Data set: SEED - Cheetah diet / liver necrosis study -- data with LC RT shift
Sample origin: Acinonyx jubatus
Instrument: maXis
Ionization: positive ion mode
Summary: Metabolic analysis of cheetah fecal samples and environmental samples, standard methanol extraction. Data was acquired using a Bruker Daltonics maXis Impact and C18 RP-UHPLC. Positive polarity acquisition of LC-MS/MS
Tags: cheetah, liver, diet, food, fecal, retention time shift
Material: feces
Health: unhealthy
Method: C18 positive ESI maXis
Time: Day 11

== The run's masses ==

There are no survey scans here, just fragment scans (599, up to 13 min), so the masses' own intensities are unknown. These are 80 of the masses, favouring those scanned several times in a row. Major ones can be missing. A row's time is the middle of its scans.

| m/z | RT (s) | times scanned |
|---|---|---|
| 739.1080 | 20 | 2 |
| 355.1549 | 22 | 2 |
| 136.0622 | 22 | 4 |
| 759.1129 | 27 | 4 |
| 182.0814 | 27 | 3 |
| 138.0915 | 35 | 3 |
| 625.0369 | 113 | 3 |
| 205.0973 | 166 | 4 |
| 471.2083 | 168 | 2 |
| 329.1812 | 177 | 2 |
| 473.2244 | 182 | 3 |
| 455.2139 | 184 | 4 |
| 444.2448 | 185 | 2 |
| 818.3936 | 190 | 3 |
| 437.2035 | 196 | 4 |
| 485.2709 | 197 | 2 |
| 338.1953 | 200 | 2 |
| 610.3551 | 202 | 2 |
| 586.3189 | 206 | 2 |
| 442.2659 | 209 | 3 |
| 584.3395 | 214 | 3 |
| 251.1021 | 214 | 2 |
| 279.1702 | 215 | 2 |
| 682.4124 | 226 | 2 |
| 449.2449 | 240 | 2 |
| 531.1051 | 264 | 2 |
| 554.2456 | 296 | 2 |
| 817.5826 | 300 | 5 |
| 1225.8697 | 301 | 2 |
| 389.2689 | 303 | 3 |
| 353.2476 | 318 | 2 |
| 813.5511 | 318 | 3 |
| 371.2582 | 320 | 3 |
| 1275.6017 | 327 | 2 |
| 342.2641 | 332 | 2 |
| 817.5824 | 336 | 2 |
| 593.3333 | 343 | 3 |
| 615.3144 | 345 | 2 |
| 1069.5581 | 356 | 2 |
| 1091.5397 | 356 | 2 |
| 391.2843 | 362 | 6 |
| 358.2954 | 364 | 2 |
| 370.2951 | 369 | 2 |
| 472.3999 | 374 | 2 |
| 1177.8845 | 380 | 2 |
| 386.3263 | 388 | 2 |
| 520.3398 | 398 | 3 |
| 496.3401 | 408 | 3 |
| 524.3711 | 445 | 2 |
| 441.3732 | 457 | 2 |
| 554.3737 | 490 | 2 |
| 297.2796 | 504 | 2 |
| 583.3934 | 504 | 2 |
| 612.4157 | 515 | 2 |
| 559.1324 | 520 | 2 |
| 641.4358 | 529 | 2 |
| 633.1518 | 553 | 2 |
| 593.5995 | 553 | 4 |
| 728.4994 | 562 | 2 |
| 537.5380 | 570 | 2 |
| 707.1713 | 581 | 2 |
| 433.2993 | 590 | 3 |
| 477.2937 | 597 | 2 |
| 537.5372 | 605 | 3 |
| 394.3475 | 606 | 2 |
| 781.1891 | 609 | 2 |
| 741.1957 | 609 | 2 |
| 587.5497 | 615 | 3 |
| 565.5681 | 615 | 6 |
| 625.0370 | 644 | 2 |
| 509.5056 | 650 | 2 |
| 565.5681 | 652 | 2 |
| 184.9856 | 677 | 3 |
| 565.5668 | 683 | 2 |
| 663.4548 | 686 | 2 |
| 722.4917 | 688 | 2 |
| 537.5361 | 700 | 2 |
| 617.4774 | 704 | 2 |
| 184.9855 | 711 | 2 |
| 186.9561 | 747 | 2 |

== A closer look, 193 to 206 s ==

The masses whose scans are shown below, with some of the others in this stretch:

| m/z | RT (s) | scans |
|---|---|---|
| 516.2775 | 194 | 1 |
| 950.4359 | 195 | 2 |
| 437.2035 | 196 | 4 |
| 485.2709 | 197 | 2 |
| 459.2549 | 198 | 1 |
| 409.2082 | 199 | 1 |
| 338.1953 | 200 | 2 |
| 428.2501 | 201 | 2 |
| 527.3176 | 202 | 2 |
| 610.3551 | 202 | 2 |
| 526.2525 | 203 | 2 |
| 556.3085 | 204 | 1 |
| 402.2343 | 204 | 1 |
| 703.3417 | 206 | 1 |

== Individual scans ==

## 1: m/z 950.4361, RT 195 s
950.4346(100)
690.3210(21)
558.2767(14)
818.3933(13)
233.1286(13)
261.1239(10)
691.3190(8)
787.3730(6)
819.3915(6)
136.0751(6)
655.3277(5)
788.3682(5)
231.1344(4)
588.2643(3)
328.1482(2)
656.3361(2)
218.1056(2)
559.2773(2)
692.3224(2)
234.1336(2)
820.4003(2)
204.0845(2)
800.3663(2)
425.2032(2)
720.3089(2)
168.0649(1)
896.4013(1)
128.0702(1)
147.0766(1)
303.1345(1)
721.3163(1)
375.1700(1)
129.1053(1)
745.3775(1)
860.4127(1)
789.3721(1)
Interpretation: Neutral losses: C5H8O4 to 818.3933. Fragments with one fitting formula: 147.0766 C5H11N2O3+.

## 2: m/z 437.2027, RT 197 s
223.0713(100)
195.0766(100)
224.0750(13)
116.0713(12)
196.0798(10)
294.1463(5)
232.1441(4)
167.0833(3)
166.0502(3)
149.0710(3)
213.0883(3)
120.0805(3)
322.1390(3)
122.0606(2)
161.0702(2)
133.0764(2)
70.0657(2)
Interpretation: Ion formula probably C20H29N4O7+. (p = 0.58).
Peak formulas, by exact mass:
  294.1463 C14H20N3O4+
  232.1441 C13H18N3O+
  223.0713 C10H11N2O4+
  195.0766 C9H11N2O3+
  116.0713 C5H10NO2+

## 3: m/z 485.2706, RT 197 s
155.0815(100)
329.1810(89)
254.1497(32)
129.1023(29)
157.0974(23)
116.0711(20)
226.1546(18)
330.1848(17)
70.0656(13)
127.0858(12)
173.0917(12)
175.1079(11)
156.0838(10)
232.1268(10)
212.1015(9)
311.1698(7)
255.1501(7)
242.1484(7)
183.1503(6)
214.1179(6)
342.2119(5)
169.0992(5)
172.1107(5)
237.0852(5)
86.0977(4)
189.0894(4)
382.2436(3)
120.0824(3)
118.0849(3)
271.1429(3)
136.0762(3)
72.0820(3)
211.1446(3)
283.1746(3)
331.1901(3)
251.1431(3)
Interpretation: Likely formula C21H36N6O7 ([M+H]+, ion C21H37N6O7+). (p = 0.80).
Peak formulas, by exact mass:
  254.1497 C12H20N3O3+
  226.1546 C11H20N3O2+
  183.1503 C10H19N2O+
  175.1079 C7H15N2O3+
  173.0917 C7H13N2O3+
  157.0974 C7H13N2O2+
  155.0815 C7H11N2O2+
  129.1023 C6H13N2O+
  116.0711 C5H10NO2+
  70.0656 C4H8N+

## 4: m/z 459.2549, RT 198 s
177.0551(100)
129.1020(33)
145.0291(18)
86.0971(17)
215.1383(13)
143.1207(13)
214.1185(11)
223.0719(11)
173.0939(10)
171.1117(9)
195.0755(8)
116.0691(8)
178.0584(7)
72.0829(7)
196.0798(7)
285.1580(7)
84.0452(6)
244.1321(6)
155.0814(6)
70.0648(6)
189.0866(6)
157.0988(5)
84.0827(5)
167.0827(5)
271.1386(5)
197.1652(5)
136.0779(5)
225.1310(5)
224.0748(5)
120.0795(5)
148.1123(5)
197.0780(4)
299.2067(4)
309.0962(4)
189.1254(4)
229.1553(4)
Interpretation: Fragments with one fitting formula: 86.0971 C5H12N+, 70.0648 C4H8N+. Possible markers: 86.0971 (leucine or isoleucine immonium).

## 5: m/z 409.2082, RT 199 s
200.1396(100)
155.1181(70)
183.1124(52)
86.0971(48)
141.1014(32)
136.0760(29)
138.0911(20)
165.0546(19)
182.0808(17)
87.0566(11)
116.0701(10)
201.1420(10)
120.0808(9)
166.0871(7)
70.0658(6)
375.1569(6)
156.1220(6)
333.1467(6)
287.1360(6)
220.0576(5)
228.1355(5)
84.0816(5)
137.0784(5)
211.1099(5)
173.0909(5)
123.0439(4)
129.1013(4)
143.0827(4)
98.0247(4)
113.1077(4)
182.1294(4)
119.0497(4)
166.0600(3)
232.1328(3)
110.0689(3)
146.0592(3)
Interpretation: Tentatively Asn-Leu-Tyr, CC(C)CC(NC(=O)C(N)CC(N)=O)C(=O)NC(Cc1ccc(O)cc1)C(=O)O or a related isomer (C19H28N4O6, [M+H]+). (p = 0.52).
Peak formulas, by exact mass:
  287.1360 C11H19N4O5+
  228.1355 C10H18N3O3+
  220.0576 C6H10N3O6+
  200.1396 C9H18N3O2+
  183.1124 C9H15N2O2+
  182.0808 C9H12NO3+
  166.0871 C9H12NO2+
  165.0546 C9H9O3+
  155.1181 C8H15N2O+
  143.0827 C6H11N2O2+
  138.0911 C8H12NO+
  136.0760 C8H10NO+
  123.0439 C7H7O2+
  120.0808 C8H10N+
  116.0701 C5H10NO2+
  98.0247 C4H4NO2+
  86.0971 C5H12N+
  84.0816 C5H10N+
  70.0658 C4H8N+
Chance of each structure for C19H28N4O6 [M+H]+:
  Asn-Leu-Tyr, CC(C)CC(NC(=O)C(N)CC(N)=O)C(=O)NC(Cc1ccc(O)cc1)C(=O)O (0.42)
  Asn-Ile-Tyr, CCC(C)C(NC(=O)C(N)CC(N)=O)C(=O)NC(Cc1ccc(O)cc1)C(=O)O (0.10)
  something else (0.48)

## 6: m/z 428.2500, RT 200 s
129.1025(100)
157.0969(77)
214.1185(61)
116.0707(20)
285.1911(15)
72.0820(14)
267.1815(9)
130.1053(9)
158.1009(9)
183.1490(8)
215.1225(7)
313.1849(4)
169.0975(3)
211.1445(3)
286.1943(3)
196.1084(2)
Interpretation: Tentatively CC(C)C(NC(=O)CN)C(=O)NCC(=O)NC(C(=O)N1CCCC1C(=O)O)C(C)C or a related isomer (C19H33N5O6, [M+H]+). (p = 0.61). Likely class: Polypeptides.
Peak formulas, by exact mass:
  214.1185 C9H16N3O3+
  183.1490 C10H19N2O+
  157.0969 C7H13N2O2+
  129.1025 C6H13N2O+
  116.0707 C5H10NO2+

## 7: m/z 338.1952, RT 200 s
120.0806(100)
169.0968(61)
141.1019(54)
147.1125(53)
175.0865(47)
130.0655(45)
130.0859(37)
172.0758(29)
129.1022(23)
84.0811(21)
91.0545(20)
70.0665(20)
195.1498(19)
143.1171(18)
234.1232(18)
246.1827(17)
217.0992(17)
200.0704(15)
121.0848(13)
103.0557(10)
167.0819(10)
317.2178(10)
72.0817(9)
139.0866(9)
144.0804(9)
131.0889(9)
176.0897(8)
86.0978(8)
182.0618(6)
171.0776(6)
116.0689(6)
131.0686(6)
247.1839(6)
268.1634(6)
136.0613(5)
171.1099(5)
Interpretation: Fragments with one fitting formula: 147.1125 C6H15N2O2+, 139.0866 C7H11N2O+, 130.0655 C9H8N+, 129.1022 C6H13N2O+, 120.0806 C8H10N+, 91.0545 C7H7+, 84.0811 C5H10N+. Possible markers: 130.0655 (indole methylene), 120.0806 (phenylalanine immonium), 91.0545 (benzyl or tropylium).

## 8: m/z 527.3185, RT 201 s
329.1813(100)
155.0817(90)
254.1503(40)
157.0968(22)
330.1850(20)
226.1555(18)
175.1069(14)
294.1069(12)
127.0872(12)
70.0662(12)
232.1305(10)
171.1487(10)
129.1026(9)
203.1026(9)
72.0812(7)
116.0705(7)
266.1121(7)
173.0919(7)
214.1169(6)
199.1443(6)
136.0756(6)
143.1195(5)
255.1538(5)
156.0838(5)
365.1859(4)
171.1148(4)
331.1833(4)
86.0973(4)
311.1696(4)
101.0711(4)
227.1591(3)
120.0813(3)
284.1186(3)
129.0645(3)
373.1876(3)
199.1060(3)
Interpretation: Likely formula C24H42N6O7 ([M+H]+, ion C24H43N6O7+). (p = 0.96).
Peak formulas, by exact mass:
  365.1859 C22H25N2O3+
  294.1069 C11H14N6O4+•
  254.1503 C12H20N3O3+
  232.1305 C9H18N3O4+
  226.1555 C11H20N3O2+
  203.1026 C8H15N2O4+
  199.1443 C10H19N2O2+
  173.0919 C7H13N2O3+
  171.1487 C9H19N2O+
  157.0968 C7H13N2O2+
  155.0817 C7H11N2O2+
  136.0756 C8H10NO+
  129.1026 C6H13N2O+
  127.0872 C6H11N2O+
  116.0705 C5H10NO2+
  72.0812 C4H10N+
  70.0662 C4H8N+
Chance of each structure for C24H42N6O7 [M+H]+:
  CC(C)C(N)C(=O)NC(C(=O)N1CCCC1C(=O)NCC(=O)NC(C(=O)NCC(=O)O)C(C)C)C(C)C (in silico) (0.22)
  something else (0.78)

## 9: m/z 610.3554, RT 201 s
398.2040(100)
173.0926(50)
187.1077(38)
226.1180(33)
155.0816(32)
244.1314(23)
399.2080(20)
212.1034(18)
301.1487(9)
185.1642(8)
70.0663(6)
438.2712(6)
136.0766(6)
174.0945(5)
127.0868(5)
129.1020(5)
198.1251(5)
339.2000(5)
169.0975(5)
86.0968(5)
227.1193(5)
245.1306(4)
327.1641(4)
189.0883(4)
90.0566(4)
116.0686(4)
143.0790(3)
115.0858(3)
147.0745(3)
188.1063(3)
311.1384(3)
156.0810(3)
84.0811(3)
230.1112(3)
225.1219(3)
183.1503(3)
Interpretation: Likely formula C28H47N7O8 ([M+H]+, ion C28H48N7O8+). This scan alone may not settle the call. (p = 0.77).
Peak formulas, by exact mass:
  438.2712 C21H36N5O5+
  398.2040 C17H28N5O6+
  339.2000 C11H27N6O6+
  244.1314 C11H14N7+
  226.1180 C8H14N6O2+•
  212.1034 C9H14N3O3+
  187.1077 C8H15N2O3+
  173.0926 C7H13N2O3+
  169.0975 C8H13N2O2+
  155.0816 C7H11N2O2+
  136.0766 C8H10NO+
  129.1020 C6H13N2O+
  127.0868 C6H11N2O+
  86.0968 C5H12N+

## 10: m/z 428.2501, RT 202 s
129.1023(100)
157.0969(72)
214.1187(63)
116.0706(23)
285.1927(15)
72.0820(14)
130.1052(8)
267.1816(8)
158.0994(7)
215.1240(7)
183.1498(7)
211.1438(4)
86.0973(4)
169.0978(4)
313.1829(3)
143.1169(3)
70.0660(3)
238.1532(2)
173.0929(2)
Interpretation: Tentatively CC(C)C(NC(=O)CN)C(=O)NCC(=O)NC(C(=O)N1CCCC1C(=O)O)C(C)C or a related isomer (C19H33N5O6, [M+H]+). (p = 0.61).
Peak formulas, by exact mass:
  285.1927 C13H25N4O3+
  214.1187 C9H16N3O3+
  183.1498 C10H19N2O+
  157.0969 C7H13N2O2+
  129.1023 C6H13N2O+
  116.0706 C5H10NO2+

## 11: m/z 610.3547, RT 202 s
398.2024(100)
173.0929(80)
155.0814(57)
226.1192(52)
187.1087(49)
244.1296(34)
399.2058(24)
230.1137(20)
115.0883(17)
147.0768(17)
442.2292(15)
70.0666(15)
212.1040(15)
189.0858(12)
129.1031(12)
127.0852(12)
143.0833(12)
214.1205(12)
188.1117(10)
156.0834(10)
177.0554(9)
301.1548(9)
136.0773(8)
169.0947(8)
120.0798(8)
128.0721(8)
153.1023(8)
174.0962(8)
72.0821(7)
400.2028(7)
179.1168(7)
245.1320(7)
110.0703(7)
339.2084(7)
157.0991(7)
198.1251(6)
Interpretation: Fragments with one fitting formula: 173.0929 C7H13N2O3+, 153.1023 C8H13N2O+, 147.0768 C5H11N2O3+.

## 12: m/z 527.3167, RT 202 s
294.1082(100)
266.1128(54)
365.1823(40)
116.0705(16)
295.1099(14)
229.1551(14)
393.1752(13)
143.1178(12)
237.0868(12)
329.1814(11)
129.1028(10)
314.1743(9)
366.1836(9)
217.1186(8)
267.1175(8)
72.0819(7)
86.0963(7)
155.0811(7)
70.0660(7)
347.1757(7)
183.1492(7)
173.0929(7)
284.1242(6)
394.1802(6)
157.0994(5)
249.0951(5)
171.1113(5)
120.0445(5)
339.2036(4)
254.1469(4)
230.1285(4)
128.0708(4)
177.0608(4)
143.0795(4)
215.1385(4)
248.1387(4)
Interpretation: Likely formula C24H42N6O7 ([M+H]+, ion C24H43N6O7+). This scan alone may not settle the call. (p = 0.88).
Peak formulas, by exact mass:
  365.1823 C17H25N4O5+
  339.2036 C16H27N4O4+
  329.1814 C14H25N4O5+
  294.1082 C13H16N3O5+
  284.1242 C12H18N3O5+
  266.1128 C10H14N6O3+•
  254.1469 C7H20N5O5+
  249.0951 C6H13N6O5+
  237.0868 C11H13N2O4+
  230.1285 C13H16N3O+
  229.1551 C11H21N2O3+
  217.1186 C9H17N2O4+
  183.1492 C10H19N2O+
  173.0929 C7H13N2O3+
  155.0811 C7H11N2O2+
  143.1178 C7H15N2O+
  129.1028 C6H13N2O+
  128.0708 C6H10NO2+
  120.0445 C7H6NO+
  116.0705 C5H10NO2+
  86.0963 C5H12N+
  70.0660 C4H8N+
Chance of each structure for C24H42N6O7 [M+H]+:
  CC(C)C(N)C(=O)NC(C(=O)N1CCCC1C(=O)NCC(=O)NC(C(=O)NCC(=O)O)C(C)C)C(C)C (in silico) (0.18)
  something else (0.82)

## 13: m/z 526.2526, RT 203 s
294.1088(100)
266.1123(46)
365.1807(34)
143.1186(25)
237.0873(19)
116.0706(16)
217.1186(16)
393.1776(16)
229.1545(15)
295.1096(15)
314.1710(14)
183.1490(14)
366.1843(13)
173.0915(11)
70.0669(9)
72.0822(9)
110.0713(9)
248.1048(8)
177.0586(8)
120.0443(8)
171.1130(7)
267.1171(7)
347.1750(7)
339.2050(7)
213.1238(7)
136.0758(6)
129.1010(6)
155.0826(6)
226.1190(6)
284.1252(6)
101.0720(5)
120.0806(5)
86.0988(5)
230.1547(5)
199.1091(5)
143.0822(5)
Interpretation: Fragments with one fitting formula: 171.1130 C8H15N2O2+, 143.1186 C7H15N2O+, 136.0758 C8H10NO+, 120.0806 C8H10N+, 116.0706 C5H10NO2+, 110.0713 C5H8N3+.

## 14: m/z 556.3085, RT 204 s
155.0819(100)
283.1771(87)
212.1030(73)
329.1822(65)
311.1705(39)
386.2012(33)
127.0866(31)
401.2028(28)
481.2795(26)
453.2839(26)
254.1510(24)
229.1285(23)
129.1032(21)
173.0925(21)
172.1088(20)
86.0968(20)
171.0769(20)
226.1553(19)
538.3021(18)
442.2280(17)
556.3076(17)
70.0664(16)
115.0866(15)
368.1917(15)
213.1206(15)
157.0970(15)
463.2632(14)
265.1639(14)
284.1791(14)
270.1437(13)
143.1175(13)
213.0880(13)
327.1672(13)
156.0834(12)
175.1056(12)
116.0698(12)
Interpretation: Ion formula probably C24H42N7O8+. This scan alone may not settle the call. (p = 0.71).
Peak formulas, by exact mass:
  556.3076 C24H42N7O8+ (precursor)
  463.2632 C19H37N5O8+•
  453.2839 C21H37N6O5+
  386.2012 C11H28N7O8+
  329.1822 C14H25N4O5+
  327.1672 C14H23N4O5+
  311.1705 C13H27O8+
  283.1771 C13H23N4O3+
  270.1437 C10H18N6O3+•
  254.1510 C12H20N3O3+
  229.1285 C7H15N7O2+•
  226.1553 C11H20N3O2+
  213.1206 C5H17N4O5+
  212.1030 C9H14N3O3+
  173.0925 C7H13N2O3+
  172.1088 C7H14N3O2+
  171.0769 C7H11N2O3+
  157.0970 C7H13N2O2+
  155.0819 C7H11N2O2+
  143.1175 C7H15N2O+
  129.1032 C6H13N2O+
  127.0866 C6H11N2O+
  115.0866 C5H11N2O+
  86.0968 C5H12N+

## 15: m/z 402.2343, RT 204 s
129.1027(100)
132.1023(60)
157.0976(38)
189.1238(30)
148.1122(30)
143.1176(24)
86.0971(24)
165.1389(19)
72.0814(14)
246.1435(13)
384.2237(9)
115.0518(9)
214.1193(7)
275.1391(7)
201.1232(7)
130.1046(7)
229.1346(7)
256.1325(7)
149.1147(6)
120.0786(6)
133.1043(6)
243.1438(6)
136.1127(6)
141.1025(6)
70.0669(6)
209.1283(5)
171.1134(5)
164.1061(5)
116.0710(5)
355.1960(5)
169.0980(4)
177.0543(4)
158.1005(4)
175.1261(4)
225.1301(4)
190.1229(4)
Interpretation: Likely formula C17H31N5O6 ([M+H]+, ion C17H32N5O6+). (p = 0.88).
Peak formulas, by exact mass:
  384.2237 C17H30N5O5+ loss of H2O
  275.1391 C15H19N2O3+
  229.1346 C14H17N2O+
  214.1193 C9H16N3O3+
  209.1283 C11H17N2O2+
  201.1232 C9H17N2O3+
  190.1229 C12H16NO+
  189.1238 C8H17N2O3+
  177.0543 C10H9O3+
  171.1134 C8H15N2O2+
  169.0980 C8H13N2O2+
  165.1389 C10H17N2+
  157.0976 C7H13N2O2+
  148.1122 C10H14N+
  143.1176 C7H15N2O+
  141.1025 C7H13N2O+
  136.1127 C9H14N+
  132.1023 C6H14NO2+
  129.1027 C6H13N2O+
  116.0710 C5H10NO2+
  86.0971 C5H12N+
  72.0814 C4H10N+
Chance of each structure for C17H31N5O6 [M+H]+:
  CC(C)CC(NC(=O)CNC(=O)CNC(=O)C(NC(=O)CN)C(C)C)C(=O)O (in silico) (0.19)
  something else (0.81)

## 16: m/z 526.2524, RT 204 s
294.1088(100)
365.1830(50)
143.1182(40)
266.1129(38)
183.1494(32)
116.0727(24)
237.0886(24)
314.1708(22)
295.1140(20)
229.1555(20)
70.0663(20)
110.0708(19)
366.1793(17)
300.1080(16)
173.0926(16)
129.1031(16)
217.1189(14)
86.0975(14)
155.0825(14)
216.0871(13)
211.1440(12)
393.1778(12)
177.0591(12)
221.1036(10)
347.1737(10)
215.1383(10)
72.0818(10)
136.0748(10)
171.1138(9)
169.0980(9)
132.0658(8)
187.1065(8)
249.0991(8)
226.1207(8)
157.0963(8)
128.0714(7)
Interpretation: Formula candidates: C26H37N3NaO7+ 0.32. Fragments with one fitting formula: 173.0926 C7H13N2O3+, 169.0980 C8H13N2O2+, 143.1182 C7H15N2O+, 132.0658 C5H10NO3+, 129.1031 C6H13N2O+, 128.0714 C6H10NO2+.

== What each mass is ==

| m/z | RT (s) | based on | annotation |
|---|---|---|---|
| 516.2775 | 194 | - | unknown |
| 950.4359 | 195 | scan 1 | unknown |
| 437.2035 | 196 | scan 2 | tentatively C20H29N4O7+ |
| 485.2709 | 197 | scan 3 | probably C21H36N6O7 [M+H]+ |
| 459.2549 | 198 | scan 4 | unknown |
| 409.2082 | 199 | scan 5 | tentatively Asn-Leu-Tyr or an isomer, C19H28N4O6 [M+H]+ |
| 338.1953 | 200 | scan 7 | unknown |
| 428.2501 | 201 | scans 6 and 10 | tentatively CC(C)C(NC(=O)CN)C(=O)NCC(=O)NC(C(=O)N1CCCC1C(=O)O)C(C)C or an isomer, C19H33N5O6 [M+H]+ |
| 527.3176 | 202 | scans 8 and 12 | probably C24H42N6O7 [M+H]+ |
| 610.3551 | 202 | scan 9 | probably C28H47N7O8 [M+H]+ |
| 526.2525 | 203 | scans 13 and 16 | unknown |
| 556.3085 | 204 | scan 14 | tentatively C24H42N7O8+ |
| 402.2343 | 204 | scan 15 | probably C17H31N5O6 [M+H]+ |
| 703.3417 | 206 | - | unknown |